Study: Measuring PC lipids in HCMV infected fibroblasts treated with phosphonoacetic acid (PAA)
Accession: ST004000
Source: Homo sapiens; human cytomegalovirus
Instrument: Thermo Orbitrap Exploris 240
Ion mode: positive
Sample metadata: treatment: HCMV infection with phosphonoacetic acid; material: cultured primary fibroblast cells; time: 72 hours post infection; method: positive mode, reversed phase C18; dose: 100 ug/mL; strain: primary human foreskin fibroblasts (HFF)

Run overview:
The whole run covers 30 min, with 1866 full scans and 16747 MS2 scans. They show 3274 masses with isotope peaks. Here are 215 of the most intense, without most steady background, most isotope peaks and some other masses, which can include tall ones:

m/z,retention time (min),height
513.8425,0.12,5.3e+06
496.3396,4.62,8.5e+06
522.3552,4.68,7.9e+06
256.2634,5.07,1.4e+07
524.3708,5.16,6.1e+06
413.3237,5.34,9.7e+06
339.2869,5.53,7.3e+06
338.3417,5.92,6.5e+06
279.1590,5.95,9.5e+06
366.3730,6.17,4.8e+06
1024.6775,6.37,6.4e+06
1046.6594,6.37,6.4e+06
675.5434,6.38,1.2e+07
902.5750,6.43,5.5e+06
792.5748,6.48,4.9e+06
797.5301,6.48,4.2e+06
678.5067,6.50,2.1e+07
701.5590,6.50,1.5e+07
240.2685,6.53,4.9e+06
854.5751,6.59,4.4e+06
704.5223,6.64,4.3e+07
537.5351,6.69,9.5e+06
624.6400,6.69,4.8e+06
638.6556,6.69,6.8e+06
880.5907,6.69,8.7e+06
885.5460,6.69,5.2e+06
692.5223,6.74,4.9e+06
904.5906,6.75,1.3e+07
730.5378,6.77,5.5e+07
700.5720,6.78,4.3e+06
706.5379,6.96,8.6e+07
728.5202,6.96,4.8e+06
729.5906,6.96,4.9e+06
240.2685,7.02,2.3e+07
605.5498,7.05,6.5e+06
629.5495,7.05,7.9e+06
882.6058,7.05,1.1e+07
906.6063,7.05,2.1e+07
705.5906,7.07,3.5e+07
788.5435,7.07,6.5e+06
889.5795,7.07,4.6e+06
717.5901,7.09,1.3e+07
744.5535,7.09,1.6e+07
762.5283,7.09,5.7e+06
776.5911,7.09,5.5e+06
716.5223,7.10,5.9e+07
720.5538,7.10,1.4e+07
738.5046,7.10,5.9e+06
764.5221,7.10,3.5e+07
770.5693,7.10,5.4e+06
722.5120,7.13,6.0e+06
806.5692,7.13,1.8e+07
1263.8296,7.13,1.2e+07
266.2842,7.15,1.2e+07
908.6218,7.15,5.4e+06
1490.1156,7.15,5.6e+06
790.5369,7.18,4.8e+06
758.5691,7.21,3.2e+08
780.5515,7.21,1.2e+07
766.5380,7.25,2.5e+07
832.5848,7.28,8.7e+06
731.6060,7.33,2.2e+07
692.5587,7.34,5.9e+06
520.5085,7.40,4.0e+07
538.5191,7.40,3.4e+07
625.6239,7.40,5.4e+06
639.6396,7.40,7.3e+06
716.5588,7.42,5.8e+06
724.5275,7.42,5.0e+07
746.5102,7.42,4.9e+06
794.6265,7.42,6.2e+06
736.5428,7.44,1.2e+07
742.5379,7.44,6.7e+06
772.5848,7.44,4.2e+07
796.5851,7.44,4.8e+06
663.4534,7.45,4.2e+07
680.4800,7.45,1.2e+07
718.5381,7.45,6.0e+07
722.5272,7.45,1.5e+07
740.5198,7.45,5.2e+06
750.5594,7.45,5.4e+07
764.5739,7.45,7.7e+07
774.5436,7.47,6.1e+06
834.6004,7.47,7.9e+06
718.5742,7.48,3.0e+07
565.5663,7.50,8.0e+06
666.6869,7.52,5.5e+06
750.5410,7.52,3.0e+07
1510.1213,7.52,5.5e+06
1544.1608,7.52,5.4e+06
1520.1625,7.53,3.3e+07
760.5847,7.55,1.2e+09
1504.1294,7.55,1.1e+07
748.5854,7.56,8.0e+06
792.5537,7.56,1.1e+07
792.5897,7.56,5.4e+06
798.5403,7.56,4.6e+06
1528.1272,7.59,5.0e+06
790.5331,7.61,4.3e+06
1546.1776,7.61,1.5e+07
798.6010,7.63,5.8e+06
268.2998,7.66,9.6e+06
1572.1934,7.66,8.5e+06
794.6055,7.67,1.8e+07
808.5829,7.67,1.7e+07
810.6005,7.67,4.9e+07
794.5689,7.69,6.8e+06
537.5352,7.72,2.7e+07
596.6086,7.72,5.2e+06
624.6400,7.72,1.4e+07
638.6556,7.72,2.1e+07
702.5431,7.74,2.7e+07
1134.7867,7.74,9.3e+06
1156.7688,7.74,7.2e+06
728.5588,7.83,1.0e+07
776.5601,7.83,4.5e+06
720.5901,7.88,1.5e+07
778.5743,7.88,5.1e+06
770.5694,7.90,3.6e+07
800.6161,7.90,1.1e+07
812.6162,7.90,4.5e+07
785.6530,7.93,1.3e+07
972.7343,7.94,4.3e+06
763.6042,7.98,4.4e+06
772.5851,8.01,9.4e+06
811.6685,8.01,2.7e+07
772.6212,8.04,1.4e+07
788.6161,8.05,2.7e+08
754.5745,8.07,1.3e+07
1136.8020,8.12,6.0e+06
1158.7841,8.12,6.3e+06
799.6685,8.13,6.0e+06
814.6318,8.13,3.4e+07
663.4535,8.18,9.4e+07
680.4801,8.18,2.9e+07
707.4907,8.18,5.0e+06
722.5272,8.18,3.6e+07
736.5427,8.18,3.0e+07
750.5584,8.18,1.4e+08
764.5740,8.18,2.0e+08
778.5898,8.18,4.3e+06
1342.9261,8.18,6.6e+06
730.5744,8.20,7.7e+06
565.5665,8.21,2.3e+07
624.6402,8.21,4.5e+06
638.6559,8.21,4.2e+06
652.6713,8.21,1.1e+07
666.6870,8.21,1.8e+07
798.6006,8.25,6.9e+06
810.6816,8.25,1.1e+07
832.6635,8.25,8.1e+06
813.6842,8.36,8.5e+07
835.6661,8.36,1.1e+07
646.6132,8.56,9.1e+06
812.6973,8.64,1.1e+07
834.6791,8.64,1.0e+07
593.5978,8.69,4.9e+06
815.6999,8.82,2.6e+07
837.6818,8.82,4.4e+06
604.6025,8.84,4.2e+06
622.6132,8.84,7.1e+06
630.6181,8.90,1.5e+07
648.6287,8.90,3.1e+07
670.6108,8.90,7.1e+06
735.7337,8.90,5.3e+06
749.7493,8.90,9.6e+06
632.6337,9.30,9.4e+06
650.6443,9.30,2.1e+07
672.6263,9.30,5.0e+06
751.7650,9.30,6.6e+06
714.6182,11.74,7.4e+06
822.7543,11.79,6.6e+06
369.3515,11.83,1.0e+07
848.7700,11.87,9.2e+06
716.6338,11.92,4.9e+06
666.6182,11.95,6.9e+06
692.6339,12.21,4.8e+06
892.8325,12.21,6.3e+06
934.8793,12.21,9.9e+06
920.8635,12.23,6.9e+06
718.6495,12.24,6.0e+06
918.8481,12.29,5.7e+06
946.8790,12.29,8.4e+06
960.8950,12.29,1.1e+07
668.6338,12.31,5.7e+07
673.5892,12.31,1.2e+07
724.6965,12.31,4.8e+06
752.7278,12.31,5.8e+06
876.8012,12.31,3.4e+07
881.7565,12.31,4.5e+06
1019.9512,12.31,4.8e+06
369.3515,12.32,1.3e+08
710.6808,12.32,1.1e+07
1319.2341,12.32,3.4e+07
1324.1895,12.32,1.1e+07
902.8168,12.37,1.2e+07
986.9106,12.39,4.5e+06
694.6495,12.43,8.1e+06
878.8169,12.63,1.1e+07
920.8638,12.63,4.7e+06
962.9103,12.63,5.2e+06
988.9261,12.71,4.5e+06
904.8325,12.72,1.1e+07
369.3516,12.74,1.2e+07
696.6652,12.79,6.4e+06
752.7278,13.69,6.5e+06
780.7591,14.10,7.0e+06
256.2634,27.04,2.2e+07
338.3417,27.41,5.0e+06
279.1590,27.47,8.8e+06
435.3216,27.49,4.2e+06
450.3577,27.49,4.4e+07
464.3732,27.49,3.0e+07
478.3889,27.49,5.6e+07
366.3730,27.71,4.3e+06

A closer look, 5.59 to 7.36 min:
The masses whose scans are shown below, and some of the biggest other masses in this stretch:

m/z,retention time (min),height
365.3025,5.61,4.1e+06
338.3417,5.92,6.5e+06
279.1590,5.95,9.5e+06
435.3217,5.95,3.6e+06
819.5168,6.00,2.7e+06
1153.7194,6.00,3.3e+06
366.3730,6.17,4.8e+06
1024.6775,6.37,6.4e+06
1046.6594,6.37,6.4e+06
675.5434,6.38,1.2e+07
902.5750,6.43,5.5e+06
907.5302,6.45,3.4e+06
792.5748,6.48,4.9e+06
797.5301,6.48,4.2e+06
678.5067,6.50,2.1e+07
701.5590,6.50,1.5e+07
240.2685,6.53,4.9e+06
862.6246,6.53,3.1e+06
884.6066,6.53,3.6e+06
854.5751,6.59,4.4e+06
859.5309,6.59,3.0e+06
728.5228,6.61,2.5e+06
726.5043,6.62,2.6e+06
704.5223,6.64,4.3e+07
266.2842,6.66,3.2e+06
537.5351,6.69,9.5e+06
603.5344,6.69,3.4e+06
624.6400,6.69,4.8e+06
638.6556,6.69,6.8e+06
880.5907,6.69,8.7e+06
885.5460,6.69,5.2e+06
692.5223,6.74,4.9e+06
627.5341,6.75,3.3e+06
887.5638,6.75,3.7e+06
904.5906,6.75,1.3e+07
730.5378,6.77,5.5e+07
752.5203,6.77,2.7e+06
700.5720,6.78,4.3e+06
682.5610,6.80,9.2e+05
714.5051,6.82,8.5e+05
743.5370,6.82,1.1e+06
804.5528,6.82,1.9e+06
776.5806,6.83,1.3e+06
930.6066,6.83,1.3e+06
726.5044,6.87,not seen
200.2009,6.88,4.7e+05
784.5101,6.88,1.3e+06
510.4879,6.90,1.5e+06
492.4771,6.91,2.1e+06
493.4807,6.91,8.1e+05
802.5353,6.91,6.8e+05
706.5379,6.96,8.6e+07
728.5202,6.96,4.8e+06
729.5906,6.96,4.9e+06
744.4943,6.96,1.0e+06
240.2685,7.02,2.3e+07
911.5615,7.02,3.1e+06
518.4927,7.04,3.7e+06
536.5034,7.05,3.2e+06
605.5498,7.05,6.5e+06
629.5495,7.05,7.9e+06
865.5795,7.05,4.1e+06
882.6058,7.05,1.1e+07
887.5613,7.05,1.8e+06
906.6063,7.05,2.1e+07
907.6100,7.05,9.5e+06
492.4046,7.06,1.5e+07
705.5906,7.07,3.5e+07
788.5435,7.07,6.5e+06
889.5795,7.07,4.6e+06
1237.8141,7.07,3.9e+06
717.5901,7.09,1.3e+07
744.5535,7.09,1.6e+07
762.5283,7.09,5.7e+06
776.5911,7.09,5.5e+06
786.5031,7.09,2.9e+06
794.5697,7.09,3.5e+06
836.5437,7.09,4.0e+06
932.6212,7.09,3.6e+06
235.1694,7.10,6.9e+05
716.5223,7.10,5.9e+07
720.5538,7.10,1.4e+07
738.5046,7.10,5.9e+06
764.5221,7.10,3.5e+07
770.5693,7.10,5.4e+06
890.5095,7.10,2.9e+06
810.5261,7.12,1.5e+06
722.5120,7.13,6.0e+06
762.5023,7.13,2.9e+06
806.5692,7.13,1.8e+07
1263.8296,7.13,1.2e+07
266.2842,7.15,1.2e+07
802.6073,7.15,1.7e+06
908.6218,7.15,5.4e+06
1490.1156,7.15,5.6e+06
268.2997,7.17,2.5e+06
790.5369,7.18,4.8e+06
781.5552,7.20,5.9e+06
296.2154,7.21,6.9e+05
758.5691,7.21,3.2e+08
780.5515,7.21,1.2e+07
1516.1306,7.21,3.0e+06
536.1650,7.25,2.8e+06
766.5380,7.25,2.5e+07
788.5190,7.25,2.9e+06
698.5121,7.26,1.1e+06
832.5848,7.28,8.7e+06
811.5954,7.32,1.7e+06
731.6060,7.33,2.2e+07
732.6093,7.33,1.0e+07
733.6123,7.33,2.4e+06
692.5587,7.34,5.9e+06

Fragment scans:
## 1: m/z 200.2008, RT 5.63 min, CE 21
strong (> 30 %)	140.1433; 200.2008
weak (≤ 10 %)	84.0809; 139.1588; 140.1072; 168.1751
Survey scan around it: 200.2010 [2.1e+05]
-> Ion C12H26NO+, likely [M+H]+ of C12H25NO; structure open.
Annotated peaks:
- 140.1433 C9H18N+ (C3H8O lost)
- 200.2008 precursor

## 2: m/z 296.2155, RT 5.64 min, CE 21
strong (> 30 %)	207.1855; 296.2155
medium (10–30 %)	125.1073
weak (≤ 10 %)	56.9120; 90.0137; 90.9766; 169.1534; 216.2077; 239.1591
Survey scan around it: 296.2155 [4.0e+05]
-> Ion formula probably C16H30N3S+.
Annotated peaks:
- 125.1073 C7H13N2+
- 207.1855 C13H23N2+ (C3H7NS lost)
- 296.2155 precursor

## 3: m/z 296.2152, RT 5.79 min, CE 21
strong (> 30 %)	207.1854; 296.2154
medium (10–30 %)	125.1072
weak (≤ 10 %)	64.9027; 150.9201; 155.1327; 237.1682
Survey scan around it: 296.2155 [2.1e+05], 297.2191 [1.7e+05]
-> Unknown.

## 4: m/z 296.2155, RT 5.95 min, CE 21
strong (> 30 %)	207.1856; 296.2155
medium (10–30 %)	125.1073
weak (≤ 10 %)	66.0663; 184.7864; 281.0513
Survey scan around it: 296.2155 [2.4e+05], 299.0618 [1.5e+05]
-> Tentative formulas, best first: C16H30N3S+, score 0.72. If right, neutral C16H29N3S, [M+H]+. Under C16H30N3S+: fragment formulas: 207.1856 C13H23N2+, 125.1073 C7H13N2+.

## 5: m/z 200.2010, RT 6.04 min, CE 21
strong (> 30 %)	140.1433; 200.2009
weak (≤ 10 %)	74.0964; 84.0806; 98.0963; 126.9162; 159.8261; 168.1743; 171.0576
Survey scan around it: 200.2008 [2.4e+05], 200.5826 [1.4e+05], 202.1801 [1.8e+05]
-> Ion C12H26NO+, likely [M+H]+ of C12H25NO; structure open.
Annotated peaks:
- 140.1433 C9H18N+ (C3H8O lost)
- 200.2009 precursor

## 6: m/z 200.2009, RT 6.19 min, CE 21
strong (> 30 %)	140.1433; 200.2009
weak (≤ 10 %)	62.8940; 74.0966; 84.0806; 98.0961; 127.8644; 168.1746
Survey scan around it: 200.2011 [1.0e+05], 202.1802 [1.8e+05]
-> Ion C12H26NO+, likely [M+H]+ of C12H25NO; structure open.
Annotated peaks:
- 140.1433 C9H18N+ (C3H8O lost)
- 200.2009 precursor

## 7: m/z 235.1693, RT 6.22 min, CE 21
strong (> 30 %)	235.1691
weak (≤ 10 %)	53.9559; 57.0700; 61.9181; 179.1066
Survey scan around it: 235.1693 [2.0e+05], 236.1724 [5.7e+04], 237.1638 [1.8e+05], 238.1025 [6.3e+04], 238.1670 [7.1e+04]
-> Ion C15H23O2+, likely [M+H]+ of C15H22O2; structure open.
Possible structures for C15H22O2 [M+H]+ (probability):
- 3,5-Di-tert-butylsalicylaldehyde, CC(C)(C)c1cc(C=O)c(O)c(C(C)(C)C)c1: 23%
- 3,5-Ditert-butyl-4-hydroxybenzaldehyde, CC(C)(C)c1cc(C=O)cc(C(C)(C)C)c1O: 8%
- methyl 4-(2,3-dimethylpentan-2-yl)benzoate, CCC(C)C(C)(C)c1ccc(C(=O)OC)cc1: 4%
- something else: 65%
Annotated peaks:
- 57.0700 C4H9+
- 179.1066 C11H15O2+ (C4H8 lost)
- 235.1691 precursor

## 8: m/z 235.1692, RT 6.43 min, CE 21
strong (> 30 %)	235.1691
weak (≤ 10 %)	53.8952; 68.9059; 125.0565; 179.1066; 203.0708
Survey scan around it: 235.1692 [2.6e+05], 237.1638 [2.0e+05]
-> Ion formula probably C15H23O2+.

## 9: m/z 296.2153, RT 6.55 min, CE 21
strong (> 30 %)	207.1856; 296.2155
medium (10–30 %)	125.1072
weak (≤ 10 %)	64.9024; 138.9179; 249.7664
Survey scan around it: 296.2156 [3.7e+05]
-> Tentative formulas, best first: C16H30N3S+, score 0.71. Under C16H30N3S+: assigned ions: 207.1856 C13H23N2+, 125.1072 C7H13N2+.

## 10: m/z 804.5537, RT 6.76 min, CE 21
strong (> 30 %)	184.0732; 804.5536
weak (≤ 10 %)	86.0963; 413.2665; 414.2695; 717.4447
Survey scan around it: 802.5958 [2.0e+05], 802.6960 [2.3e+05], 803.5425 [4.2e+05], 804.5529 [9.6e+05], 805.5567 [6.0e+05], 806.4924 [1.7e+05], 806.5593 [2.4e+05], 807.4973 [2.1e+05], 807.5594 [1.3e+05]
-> Fragments are those of a phosphatidylcholine. Mass fits PC 38:7, C46H78NO8P, as [M+H]+. Only the total of carbons and double bonds is known.
Annotated peaks:
- 184.0732 C5H15NO4P+
- 413.2665 C19H42O7P+
- 804.5536 precursor

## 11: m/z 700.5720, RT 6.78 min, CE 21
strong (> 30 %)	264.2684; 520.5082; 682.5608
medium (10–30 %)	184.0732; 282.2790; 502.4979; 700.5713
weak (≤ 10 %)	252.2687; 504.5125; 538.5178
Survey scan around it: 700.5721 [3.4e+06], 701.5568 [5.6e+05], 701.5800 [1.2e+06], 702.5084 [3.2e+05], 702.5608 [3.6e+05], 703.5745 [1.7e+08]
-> Level 3: HexCer 18:1;O2/16:0 | C40H77NO8 | [M+H]+. Double-bond positions are not determined.
Annotated peaks:
- 252.2687 C17H34N+
- 264.2684 C18H34N+
- 282.2790 C18H36NO+
- 502.4979 C34H64NO+
- 520.5082 C34H66NO2+
- 538.5178 C34H68NO3+
- 682.5608 C40H76NO7+ (H2O lost)
- 700.5713 precursor

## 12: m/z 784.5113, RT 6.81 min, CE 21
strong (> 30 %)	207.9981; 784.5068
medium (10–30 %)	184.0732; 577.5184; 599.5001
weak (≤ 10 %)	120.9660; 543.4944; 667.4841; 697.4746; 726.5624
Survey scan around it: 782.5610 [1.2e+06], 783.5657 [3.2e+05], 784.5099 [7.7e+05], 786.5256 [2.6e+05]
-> Ion C40H76NNaO10P+, likely [M+Na]+ of C40H76NO10P; structure open.
Annotated peaks:
- 207.9981 C3H8NNaO6P+
- 577.5184 C37H69O4+
- 599.5001 C37H68NaO4+
- 784.5068 precursor

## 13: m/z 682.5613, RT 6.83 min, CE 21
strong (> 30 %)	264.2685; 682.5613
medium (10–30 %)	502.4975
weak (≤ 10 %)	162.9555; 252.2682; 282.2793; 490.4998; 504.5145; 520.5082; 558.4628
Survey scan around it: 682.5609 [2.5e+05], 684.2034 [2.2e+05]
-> Appears at about the same time as scan 11, and together they fit one molecule, C40H77NO8, as [M+H]+ there and [M+H-H2O]+ here. That would make the ion C40H76NO7+.
Annotated peaks:
- 252.2682 C17H34N+
- 264.2685 C18H34N+
- 282.2793 C18H36NO+
- 502.4975 C34H64NO+
- 504.5145 C34H66NO+
- 520.5082 C34H66NO2+
- 682.5613 precursor

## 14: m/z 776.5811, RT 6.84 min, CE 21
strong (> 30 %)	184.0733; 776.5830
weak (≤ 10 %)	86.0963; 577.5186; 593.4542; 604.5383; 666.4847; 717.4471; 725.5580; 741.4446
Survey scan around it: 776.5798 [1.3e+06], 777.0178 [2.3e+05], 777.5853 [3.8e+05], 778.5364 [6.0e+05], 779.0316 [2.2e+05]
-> A weak lead: PC 34:1;O, C42H82NO9P, [M+H]+.
Annotated peaks:
- 184.0733 C5H15NO4P+
- 593.4542 C32H66O7P+
- 776.5830 precursor

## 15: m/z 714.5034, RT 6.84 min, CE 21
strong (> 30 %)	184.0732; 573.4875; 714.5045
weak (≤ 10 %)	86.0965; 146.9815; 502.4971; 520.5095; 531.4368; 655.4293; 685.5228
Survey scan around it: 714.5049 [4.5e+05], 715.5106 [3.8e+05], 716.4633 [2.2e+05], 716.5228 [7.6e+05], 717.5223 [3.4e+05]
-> Ion formula C39H73NO8P+; adduct and structure open. Likely class: Glycerophospholipids.
Annotated peaks:
- 86.0965 C5H12N+
- 184.0732 C5H15NO4P+
- 502.4971 C34H64NO+
- 520.5095 C34H66NO2+
- 573.4875 C37H65O4+
- 714.5045 precursor

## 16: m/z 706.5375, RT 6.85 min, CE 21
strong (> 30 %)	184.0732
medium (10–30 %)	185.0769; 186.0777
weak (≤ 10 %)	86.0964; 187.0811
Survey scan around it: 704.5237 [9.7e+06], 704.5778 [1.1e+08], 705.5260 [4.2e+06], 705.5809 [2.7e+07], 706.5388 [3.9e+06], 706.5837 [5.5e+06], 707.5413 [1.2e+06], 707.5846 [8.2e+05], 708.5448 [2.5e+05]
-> Ion C38H77NO8P+, likely [M+H]+ of C38H76NO8P; structure open. Likely class: Glycerophospholipids.
Annotated peaks:
- 184.0732 C5H15NO4P+

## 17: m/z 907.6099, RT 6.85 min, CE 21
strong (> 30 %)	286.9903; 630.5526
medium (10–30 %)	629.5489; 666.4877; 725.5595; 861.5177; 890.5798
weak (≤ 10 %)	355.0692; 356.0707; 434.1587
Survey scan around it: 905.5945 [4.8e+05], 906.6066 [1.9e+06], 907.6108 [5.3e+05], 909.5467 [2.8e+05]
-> Ion formula C47H89NO13P+; adduct and structure open. The selected precursor is its M+1 isotope peak.

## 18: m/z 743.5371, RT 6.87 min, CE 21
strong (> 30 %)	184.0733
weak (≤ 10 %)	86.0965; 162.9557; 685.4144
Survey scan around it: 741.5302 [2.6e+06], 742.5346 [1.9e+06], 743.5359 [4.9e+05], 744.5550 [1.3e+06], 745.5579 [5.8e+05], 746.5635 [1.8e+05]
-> Ion formula probably C39H78NNaO8P+. The selected precursor is its M+1 isotope peak.

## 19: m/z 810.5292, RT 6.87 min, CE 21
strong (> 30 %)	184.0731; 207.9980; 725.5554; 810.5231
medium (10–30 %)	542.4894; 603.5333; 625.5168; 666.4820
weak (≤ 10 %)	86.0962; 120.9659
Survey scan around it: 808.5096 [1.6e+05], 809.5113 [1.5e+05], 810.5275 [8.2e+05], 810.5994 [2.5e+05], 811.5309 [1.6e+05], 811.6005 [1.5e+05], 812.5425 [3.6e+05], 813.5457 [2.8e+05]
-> Ion C44H77NO10P+, likely [M+H]+ of C44H76NO10P; structure open. Likely class: Glycerophospholipids. This scan alone may not settle the call.
Annotated peaks:
- 86.0962 C5H12N+
- 184.0731 C5H15NO4P+
- 603.5333 C39H71O4+
- 810.5231 precursor

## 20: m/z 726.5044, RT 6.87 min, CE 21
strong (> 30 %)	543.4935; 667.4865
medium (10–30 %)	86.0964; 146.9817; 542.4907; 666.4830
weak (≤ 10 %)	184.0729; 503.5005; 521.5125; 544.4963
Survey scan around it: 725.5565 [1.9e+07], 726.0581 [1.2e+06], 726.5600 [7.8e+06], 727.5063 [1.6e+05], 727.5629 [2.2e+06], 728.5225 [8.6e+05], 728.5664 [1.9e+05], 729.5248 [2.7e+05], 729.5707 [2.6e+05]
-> Ion formula probably C38H74NNaO8P+.
Annotated peaks:
- 86.0964 C5H12N+
- 146.9817 C2H5NaO4P+
- 542.4907 C34H65NNaO2+
- 666.4830 C36H70NNaO6P+ (C2H4O2 lost)

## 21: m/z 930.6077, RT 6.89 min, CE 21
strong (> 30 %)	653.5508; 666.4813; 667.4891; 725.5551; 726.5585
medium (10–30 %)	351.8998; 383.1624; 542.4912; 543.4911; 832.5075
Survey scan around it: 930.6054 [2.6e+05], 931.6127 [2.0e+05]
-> Level 3: PI 40:5 | C49H85O13P | [M+NH4]+.
Annotated peaks:
- 383.1624 C19H28O6P+
- 543.4911 C33H68O3P+
- 653.5508 C43H73O4+
- 667.4891 C35H72O9P+
- 725.5551 C42H77O9+
- 832.5075 C43H77O13P+•

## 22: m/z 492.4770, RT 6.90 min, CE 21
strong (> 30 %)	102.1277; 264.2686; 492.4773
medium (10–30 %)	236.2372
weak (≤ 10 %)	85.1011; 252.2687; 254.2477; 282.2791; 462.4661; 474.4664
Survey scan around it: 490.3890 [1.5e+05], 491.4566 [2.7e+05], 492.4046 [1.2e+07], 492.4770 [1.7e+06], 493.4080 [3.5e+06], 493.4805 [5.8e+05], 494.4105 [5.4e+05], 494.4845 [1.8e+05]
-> Ion C32H62NO2+, likely [M+H-H2O]+ of C32H63NO3; structure open.
Annotated peaks:
- 85.1011 C6H13+
- 102.1277 C6H16N+
- 236.2372 C16H30N+
- 252.2687 C17H34N+
- 264.2686 C18H34N+
- 282.2791 C18H36NO+
- 474.4664 C32H60NO+ (H2O lost)
- 492.4773 precursor

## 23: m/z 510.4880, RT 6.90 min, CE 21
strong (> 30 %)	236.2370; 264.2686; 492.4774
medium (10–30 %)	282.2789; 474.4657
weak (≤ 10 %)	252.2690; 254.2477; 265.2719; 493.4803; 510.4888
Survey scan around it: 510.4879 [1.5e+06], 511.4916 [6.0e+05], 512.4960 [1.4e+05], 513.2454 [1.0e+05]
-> Appears at about the same time as scan 22, and together they fit one molecule, C32H63NO3, as [M+H-H2O]+ there and [M+H]+ here. Level 3: Cer 32:1;O2 | C32H63NO3 | [M+H]+.
Annotated peaks:
- 236.2370 C16H30N+
- 252.2690 C17H34N+
- 264.2686 C18H34N+
- 282.2789 C18H36NO+
- 474.4657 C32H60NO+ (2 H2O lost)
- 492.4774 C32H62NO2+ (H2O lost)
- 510.4888 precursor

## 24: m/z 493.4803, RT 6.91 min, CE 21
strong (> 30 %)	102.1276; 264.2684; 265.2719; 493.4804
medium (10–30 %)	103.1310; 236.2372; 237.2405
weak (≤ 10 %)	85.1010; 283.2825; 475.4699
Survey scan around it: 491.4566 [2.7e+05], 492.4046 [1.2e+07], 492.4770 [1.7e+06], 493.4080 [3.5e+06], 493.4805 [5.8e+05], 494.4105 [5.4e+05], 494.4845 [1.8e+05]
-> Probably Cer 32:1;O2, C32H63NO3, as [M+H-H2O]+. The selected precursor is its M+1 isotope peak. The spectrum may be mixed.

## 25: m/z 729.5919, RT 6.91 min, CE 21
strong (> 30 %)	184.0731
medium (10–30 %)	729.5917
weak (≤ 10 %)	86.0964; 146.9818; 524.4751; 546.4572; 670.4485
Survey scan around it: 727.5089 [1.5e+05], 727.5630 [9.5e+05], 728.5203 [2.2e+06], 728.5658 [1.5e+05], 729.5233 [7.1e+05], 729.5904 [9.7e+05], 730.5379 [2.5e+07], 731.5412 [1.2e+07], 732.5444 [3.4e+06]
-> Lipid SM 36:2;O2 (C41H81N2O6P, [M+H]+); chains and positions are not fixed.
Annotated peaks:
- 184.0731 C5H15NO4P+
- 729.5917 precursor

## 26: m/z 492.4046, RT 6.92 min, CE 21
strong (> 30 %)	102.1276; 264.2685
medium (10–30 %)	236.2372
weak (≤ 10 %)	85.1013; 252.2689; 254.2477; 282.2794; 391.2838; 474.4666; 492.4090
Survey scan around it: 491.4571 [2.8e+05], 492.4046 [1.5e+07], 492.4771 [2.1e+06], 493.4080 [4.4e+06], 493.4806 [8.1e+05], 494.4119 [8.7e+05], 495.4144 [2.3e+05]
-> Ion formula probably C30H54NO4+.
Possible structures for C30H53NO4 [M+H]+ (probability):
- CCCCCCNC(=O)CCC(C)C1CCC2C3C(O)CC4CC(O)CCC4(C)C3CC(O)C12C: 40%
- CCCCCCNC(=O)CCC(C)C1CCC2C3C(O)C(O)C4CC(O)CCC4(C)C3CCC12C (in silico): 7%
- something else: 53%
Annotated peaks:
- 102.1276 C6H16N+
- 236.2372 C16H30N+
- 252.2689 C17H34N+
- 264.2685 C18H34N+
- 282.2794 C18H36NO+
- 492.4090 precursor

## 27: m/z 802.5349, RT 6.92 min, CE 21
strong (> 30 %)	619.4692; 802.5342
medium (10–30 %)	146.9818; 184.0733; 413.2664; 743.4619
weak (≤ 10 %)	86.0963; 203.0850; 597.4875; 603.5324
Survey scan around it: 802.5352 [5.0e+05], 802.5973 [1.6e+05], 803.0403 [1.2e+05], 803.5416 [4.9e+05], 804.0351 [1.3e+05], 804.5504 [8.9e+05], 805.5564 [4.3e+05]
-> Precursor loses C3H9N to 743.4619. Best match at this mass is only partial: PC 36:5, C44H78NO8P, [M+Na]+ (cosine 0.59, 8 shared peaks).

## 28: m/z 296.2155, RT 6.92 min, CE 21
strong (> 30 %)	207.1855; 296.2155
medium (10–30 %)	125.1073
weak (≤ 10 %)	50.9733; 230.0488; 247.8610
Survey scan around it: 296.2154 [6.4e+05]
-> Tentative formulas, best first: C16H30N3S+, score 0.72. If right, neutral C16H29N3S, [M+H]+. Under C16H30N3S+: peaks explained: 207.1855 C13H23N2+, 125.1073 C7H13N2+.

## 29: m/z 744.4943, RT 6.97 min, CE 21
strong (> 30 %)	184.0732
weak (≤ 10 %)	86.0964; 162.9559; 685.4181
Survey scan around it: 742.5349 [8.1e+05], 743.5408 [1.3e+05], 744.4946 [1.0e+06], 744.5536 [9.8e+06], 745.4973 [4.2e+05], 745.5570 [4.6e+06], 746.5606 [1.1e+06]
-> Comes out with scan 16, and the two masses fit one molecule, C38H76NO8P, as [M+H]+ there and [M+K]+ here. Without that clue: Ion formula C41H72NNaO7P+; adduct and structure open. This ion alone may not settle the call.

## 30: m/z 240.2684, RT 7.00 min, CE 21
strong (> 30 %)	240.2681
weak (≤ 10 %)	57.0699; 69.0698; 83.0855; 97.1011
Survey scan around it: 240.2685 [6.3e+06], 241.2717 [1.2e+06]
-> Ion formula C16H34N+; adduct and structure open.
Annotated peaks:
- 57.0699 C4H9+
- 69.0698 C5H9+
- 83.0855 C6H11+
- 97.1011 C7H13+
- 240.2681 precursor

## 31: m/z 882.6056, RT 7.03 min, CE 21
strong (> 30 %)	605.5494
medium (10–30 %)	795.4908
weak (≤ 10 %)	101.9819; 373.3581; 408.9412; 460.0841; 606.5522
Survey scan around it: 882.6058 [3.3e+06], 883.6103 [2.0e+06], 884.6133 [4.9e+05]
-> phosphatidylinositol; PI 36:1; C45H85O13P; [M+NH4]+. Sum composition; the individual chains are not resolved.
Annotated peaks:
- 605.5494 C39H73O4+

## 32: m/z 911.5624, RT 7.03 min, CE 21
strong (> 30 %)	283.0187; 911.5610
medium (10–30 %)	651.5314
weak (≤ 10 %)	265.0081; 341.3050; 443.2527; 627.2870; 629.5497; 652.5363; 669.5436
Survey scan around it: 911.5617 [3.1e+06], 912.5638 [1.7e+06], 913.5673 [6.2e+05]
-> Lipid PI 38:3 (C47H85O13P, [M+Na]+); chains and positions are not fixed.
Annotated peaks:
- 283.0187 C6H13NaO9P+
- 341.3050 C21H41O3+
- 629.5497 C41H73O4+
- 911.5610 precursor

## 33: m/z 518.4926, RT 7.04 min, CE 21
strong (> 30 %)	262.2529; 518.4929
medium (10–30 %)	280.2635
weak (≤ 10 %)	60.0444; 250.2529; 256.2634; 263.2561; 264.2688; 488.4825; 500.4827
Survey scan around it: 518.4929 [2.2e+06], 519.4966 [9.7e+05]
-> Ion formula C34H64NO2+; adduct and structure open.
Annotated peaks:
- 250.2529 C17H32N+
- 262.2529 C18H32N+
- 280.2635 C18H34NO+
- 500.4827 C34H62NO+ (H2O lost)
- 518.4929 precursor

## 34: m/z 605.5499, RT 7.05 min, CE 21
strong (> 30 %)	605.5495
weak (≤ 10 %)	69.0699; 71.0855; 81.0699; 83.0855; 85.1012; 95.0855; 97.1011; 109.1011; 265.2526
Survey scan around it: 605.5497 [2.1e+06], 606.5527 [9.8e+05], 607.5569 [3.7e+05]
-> Comes out with scan 31, which has this ion among its fragments, so it may be a piece formed before the scan. From this scan alone: Ion formula C39H73O4+; adduct and structure open.
Annotated peaks:
- 69.0699 C5H9+
- 71.0855 C5H11+
- 81.0699 C6H9+
- 83.0855 C6H11+
- 85.1012 C6H13+
- 95.0855 C7H11+
- 97.1011 C7H13+
- 109.1011 C8H13+
- 265.2526 C18H33O+
- 605.5495 precursor

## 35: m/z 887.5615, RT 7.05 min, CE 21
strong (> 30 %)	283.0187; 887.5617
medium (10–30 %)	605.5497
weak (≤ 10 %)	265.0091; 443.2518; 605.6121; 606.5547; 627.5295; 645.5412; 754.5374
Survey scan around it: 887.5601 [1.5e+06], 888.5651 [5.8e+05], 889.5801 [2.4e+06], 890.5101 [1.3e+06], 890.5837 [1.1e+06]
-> Appears at about the same time as scan 31, and together they fit one molecule, C45H85O13P, as [M+NH4]+ there and [M+Na]+ here. That would make the ion C45H85NaO13P+.
Annotated peaks:
- 283.0187 C6H13NaO9P+
- 605.5497 C39H73O4+
- 887.5617 precursor

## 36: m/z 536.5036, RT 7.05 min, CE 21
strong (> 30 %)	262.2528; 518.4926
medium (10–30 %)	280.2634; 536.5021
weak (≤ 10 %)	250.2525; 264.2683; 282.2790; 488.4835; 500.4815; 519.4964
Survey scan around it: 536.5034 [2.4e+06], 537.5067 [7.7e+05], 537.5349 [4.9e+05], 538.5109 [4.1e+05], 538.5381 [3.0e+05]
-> Ion C34H66NO3+, likely [M+H]+ of C34H65NO3; structure open. Likely class: Sphingolipids.
Annotated peaks:
- 250.2525 C17H32N+
- 262.2528 C18H32N+
- 264.2683 C18H34N+
- 280.2634 C18H34NO+
- 282.2790 C18H36NO+
- 500.4815 C34H62NO+ (2 H2O lost)
- 518.4926 C34H64NO2+ (H2O lost)
- 536.5021 precursor

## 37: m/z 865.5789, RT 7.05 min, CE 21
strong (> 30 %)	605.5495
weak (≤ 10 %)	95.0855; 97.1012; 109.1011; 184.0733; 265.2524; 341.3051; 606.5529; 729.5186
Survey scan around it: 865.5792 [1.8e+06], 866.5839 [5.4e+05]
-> Elutes with scan 31, and together they fit one molecule, C45H85O13P, as [M+NH4]+ there and [M+H]+ here. The ion is then C45H86O13P+.
Annotated peaks:
- 605.5495 C39H73O4+

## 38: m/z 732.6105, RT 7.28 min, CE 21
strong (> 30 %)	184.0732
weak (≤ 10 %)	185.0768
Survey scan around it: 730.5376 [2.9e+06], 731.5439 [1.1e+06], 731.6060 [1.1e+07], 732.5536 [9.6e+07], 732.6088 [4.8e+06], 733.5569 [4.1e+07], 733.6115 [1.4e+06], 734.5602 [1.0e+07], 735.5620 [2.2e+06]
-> Ion formula C41H84N2O6P+; adduct and structure open. The selected precursor is its M+1 isotope peak. The spectrum may be mixed.

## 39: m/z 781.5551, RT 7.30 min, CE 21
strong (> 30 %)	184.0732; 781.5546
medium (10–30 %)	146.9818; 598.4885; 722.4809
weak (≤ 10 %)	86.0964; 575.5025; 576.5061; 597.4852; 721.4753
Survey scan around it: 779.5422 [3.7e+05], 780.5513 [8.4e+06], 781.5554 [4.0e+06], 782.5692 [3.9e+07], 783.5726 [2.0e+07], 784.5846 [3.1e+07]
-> Ion formula C42H80NNaO8P+; adduct and structure open. The selected precursor is its M+1 isotope peak.

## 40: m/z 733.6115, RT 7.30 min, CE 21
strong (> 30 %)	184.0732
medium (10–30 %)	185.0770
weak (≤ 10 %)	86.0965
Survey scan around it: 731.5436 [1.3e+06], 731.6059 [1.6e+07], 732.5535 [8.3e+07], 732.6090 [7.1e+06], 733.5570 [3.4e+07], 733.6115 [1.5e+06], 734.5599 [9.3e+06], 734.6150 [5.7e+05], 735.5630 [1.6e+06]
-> Ion formula probably C41H84N2O6P+. The selected precursor is its M+2 isotope peak. The spectrum may be mixed.

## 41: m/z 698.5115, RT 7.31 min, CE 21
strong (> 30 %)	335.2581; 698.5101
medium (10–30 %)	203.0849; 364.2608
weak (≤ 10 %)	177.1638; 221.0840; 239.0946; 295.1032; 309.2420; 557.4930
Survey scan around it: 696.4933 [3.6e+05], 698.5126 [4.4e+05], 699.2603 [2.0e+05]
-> Ion C39H73NO7P+, likely [M+H]+ of C39H72NO7P; structure open.
Annotated peaks:
- 177.1638 C13H21+
- 203.0849 C16H11+
- 221.0840 C15H11NO+•
- 239.0946 C15H13NO2+•
- 309.2420 C19H33O3+
- 335.2581 C21H35O3+
- 364.2608 C18H39NO4P+
- 557.4930 C37H65O3+
- 698.5101 precursor

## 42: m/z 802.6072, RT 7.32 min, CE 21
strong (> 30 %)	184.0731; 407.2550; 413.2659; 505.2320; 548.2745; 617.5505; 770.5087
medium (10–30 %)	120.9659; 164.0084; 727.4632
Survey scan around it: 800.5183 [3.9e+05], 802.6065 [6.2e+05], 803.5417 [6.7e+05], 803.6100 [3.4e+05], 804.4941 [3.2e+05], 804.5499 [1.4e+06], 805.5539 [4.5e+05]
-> No annotation.

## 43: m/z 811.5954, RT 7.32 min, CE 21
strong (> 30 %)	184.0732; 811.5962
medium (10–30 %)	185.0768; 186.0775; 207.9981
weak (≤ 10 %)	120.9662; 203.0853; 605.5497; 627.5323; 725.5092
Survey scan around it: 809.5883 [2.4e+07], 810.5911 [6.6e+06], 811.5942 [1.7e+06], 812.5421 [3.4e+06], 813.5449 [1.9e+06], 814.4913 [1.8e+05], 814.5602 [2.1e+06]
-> Ion formula probably C45H84N2O8P+. This ion alone may not settle the call.
Annotated peaks:
- 184.0732 C5H15NO4P+
- 605.5497 C39H73O4+
- 811.5962 precursor

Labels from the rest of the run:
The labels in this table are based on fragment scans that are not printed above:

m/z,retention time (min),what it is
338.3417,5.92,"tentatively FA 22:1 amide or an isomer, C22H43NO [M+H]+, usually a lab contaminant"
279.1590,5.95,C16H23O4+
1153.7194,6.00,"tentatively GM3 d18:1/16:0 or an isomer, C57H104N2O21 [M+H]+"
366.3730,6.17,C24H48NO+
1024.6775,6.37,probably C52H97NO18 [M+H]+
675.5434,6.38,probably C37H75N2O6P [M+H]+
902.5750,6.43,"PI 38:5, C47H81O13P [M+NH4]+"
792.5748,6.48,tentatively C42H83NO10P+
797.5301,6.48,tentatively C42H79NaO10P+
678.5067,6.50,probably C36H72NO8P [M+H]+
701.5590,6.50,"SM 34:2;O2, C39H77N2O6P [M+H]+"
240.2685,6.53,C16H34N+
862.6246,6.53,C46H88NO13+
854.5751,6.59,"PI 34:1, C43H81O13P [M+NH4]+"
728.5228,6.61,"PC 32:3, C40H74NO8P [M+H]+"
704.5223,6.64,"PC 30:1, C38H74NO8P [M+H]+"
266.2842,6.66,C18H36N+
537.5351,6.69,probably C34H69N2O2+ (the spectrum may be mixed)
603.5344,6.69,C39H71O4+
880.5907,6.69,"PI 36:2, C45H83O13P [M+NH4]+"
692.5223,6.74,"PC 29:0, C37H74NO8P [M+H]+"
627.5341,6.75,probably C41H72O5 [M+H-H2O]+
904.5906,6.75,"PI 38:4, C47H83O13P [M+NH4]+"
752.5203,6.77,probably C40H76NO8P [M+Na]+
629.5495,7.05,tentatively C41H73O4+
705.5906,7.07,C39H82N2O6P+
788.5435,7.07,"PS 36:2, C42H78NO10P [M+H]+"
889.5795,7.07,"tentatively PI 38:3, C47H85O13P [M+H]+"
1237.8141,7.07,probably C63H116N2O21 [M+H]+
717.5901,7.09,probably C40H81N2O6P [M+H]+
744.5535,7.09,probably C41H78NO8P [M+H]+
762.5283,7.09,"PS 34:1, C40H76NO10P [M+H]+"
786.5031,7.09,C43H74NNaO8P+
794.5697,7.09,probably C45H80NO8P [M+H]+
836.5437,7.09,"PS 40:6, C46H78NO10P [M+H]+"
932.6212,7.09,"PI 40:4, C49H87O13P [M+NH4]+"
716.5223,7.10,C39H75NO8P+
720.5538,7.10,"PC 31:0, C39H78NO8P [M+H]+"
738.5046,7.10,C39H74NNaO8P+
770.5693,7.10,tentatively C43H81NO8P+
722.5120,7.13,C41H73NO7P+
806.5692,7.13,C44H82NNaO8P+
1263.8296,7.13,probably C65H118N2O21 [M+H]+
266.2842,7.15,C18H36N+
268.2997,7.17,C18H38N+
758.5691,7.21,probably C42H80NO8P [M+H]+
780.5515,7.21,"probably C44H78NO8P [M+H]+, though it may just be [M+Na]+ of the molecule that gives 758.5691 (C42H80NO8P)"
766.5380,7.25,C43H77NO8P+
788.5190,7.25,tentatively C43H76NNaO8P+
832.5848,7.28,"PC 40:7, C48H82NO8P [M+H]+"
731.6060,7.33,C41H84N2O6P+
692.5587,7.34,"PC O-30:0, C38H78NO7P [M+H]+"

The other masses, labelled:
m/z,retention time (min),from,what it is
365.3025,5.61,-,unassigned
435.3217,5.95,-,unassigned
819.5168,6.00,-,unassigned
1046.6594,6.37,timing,probably [M+Na]+ of the molecule that gives 1024.6775 (C52H97NO18)
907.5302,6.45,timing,probably [M+Na]+ of the molecule that gives 902.5750 (PI 38:5)
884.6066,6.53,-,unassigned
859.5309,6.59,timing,probably [M+Na]+ of the molecule that gives 854.5751 (PI 34:1)
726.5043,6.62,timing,probably [M+Na]+ of the molecule that gives 704.5223 (PC 30:1)
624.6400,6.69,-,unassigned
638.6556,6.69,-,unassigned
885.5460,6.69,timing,probably [M+Na]+ of the molecule that gives 880.5907 (PI 36:2)
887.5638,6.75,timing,probably [M+H]+ of the molecule that gives 904.5906 (PI 38:4)
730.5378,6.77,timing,probably [M+H]+ of the molecule that gives 752.5203 (C40H76NO8P)
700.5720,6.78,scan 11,"HexCer 18:1;O2/16:0, C40H77NO8 [M+H]+"
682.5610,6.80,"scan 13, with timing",probably [M+H-H2O]+ of the molecule that gives 700.5720 (HexCer 18:1;O2/16:0)
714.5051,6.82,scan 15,C39H73NO8P+
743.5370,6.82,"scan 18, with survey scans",probably an isotope peak of 741.5300
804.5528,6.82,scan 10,"PC 38:7, C46H78NO8P [M+H]+"
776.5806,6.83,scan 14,"tentatively PC 34:1;O, C42H82NO9P [M+H]+"
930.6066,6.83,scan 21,"PI 40:5, C49H85O13P [M+NH4]+"
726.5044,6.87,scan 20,"tentatively C38H74NNaO8P+ (not in the survey scan, so doubtful)"
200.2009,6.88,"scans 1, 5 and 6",probably C12H25NO [M+H]+
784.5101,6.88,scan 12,probably C40H76NO10P [M+Na]+
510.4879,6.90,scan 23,"Cer 32:1;O2, C32H63NO3 [M+H]+"
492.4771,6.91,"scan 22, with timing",probably [M+H-H2O]+ of the molecule that gives 510.4879 (Cer 32:1;O2)
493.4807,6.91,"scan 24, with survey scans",probably an isotope peak of 492.4771
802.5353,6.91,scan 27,unassigned
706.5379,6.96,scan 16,probably C38H76NO8P [M+H]+
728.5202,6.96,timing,probably [M+Na]+ of the molecule that gives 706.5379 (C38H76NO8P)
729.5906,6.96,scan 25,"SM 36:2;O2, C41H81N2O6P [M+H]+"
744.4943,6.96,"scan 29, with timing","probably C41H72NNaO7P+, though it may just be [M+K]+ of the molecule that gives 706.5379 (C38H76NO8P)"
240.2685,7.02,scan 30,C16H34N+
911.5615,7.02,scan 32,"PI 38:3, C47H85O13P [M+Na]+"
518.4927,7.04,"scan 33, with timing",probably [M+H-H2O]+ of the molecule that gives 536.5034 (C34H65NO3)
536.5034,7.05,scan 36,probably C34H65NO3 [M+H]+
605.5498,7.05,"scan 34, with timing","C39H73O4+, probably an in-source fragment of the molecule that gives 882.6058 (PI 36:1)"
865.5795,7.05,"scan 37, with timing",probably [M+H]+ of the molecule that gives 882.6058 (PI 36:1)
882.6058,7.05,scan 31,"PI 36:1, C45H85O13P [M+NH4]+"
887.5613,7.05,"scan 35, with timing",probably [M+Na]+ of the molecule that gives 882.6058 (PI 36:1)
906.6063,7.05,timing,probably [M+NH4]+ of the molecule that gives 889.5795 (tentatively PI 38:3)
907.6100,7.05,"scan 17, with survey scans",probably an isotope peak of 906.6063
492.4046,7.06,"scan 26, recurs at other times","tentatively C30H54NO4+ (perhaps background, or a peak's tail)"
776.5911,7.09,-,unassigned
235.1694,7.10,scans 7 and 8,probably C15H22O2 [M+H]+
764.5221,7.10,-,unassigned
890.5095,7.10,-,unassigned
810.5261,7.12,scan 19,probably C44H76NO10P [M+H]+
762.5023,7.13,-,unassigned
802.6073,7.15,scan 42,unassigned
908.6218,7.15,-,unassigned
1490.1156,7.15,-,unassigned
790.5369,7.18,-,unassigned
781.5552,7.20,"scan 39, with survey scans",probably an isotope peak of 780.5515
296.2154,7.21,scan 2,tentatively C16H30N3S+
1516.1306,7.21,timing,probably [2M+H]+ of the molecule that gives 758.5691 (C42H80NO8P)
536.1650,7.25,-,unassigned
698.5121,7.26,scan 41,probably C39H72NO7P [M+H]+
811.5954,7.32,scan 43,tentatively C45H84N2O8P+
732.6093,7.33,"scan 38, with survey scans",probably an isotope peak of 731.6060
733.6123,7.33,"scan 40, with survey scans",probably an isotope peak of 731.6060

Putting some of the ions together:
- At 6.37 min, 2 masses probably come from one molecule, C52H97NO18: 1024.6775 [M+H]+ and 1046.6594 [M+Na]+.
- At 6.43 min, 2 masses probably come from one molecule, PI 38:5 (C47H81O13P): 902.5750 [M+NH4]+ and 907.5302 [M+Na]+.
- At 6.59 min, 2 masses probably come from one molecule, PI 34:1 (C43H81O13P): 854.5751 [M+NH4]+ and 859.5309 [M+Na]+.
- At 6.64 min, 2 masses probably come from one molecule, PC 30:1 (C38H74NO8P): 704.5223 [M+H]+ and 726.5043 [M+Na]+.
- At 6.69 min, 2 masses probably come from one molecule, PI 36:2 (C45H83O13P): 880.5907 [M+NH4]+ and 885.5460 [M+Na]+.
- At 6.75 min, 2 masses probably come from one molecule, PI 38:4 (C47H83O13P): 904.5906 [M+NH4]+ and 887.5638 [M+H]+.
- At 6.77 min, 2 masses probably come from one molecule, C40H76NO8P: 752.5203 [M+Na]+ and 730.5378 [M+H]+.
- At 6.78 min, 2 masses probably come from one molecule, HexCer 18:1;O2/16:0 (C40H77NO8): 700.5720 [M+H]+ and 682.5610 [M+H-H2O]+.
- At 6.90 min, 2 masses probably come from one molecule, Cer 32:1;O2 (C32H63NO3): 510.4879 [M+H]+ and 492.4771 [M+H-H2O]+.
- At 6.96 min, 2 masses probably come from one molecule, C38H76NO8P: 706.5379 [M+H]+ and 728.5202 [M+Na]+.
- At 7.05 min, 4 masses probably come from one molecule, PI 36:1 (C45H85O13P): 882.6058 [M+NH4]+, 865.5795 [M+H]+, 887.5613 [M+Na]+ and 605.5498 fragment.
- At 7.05 min, 2 masses probably come from one molecule, C34H65NO3: 536.5034 [M+H]+ and 518.4927 [M+H-H2O]+.
- At 7.07 min, 2 masses probably come from one molecule, tentatively PI 38:3 (C47H85O13P): 889.5795 [M+H]+ and 906.6063 [M+NH4]+.
- At 7.21 min, 2 masses probably come from one molecule, C42H80NO8P: 758.5691 [M+H]+ and 1516.1306 [2M+H]+.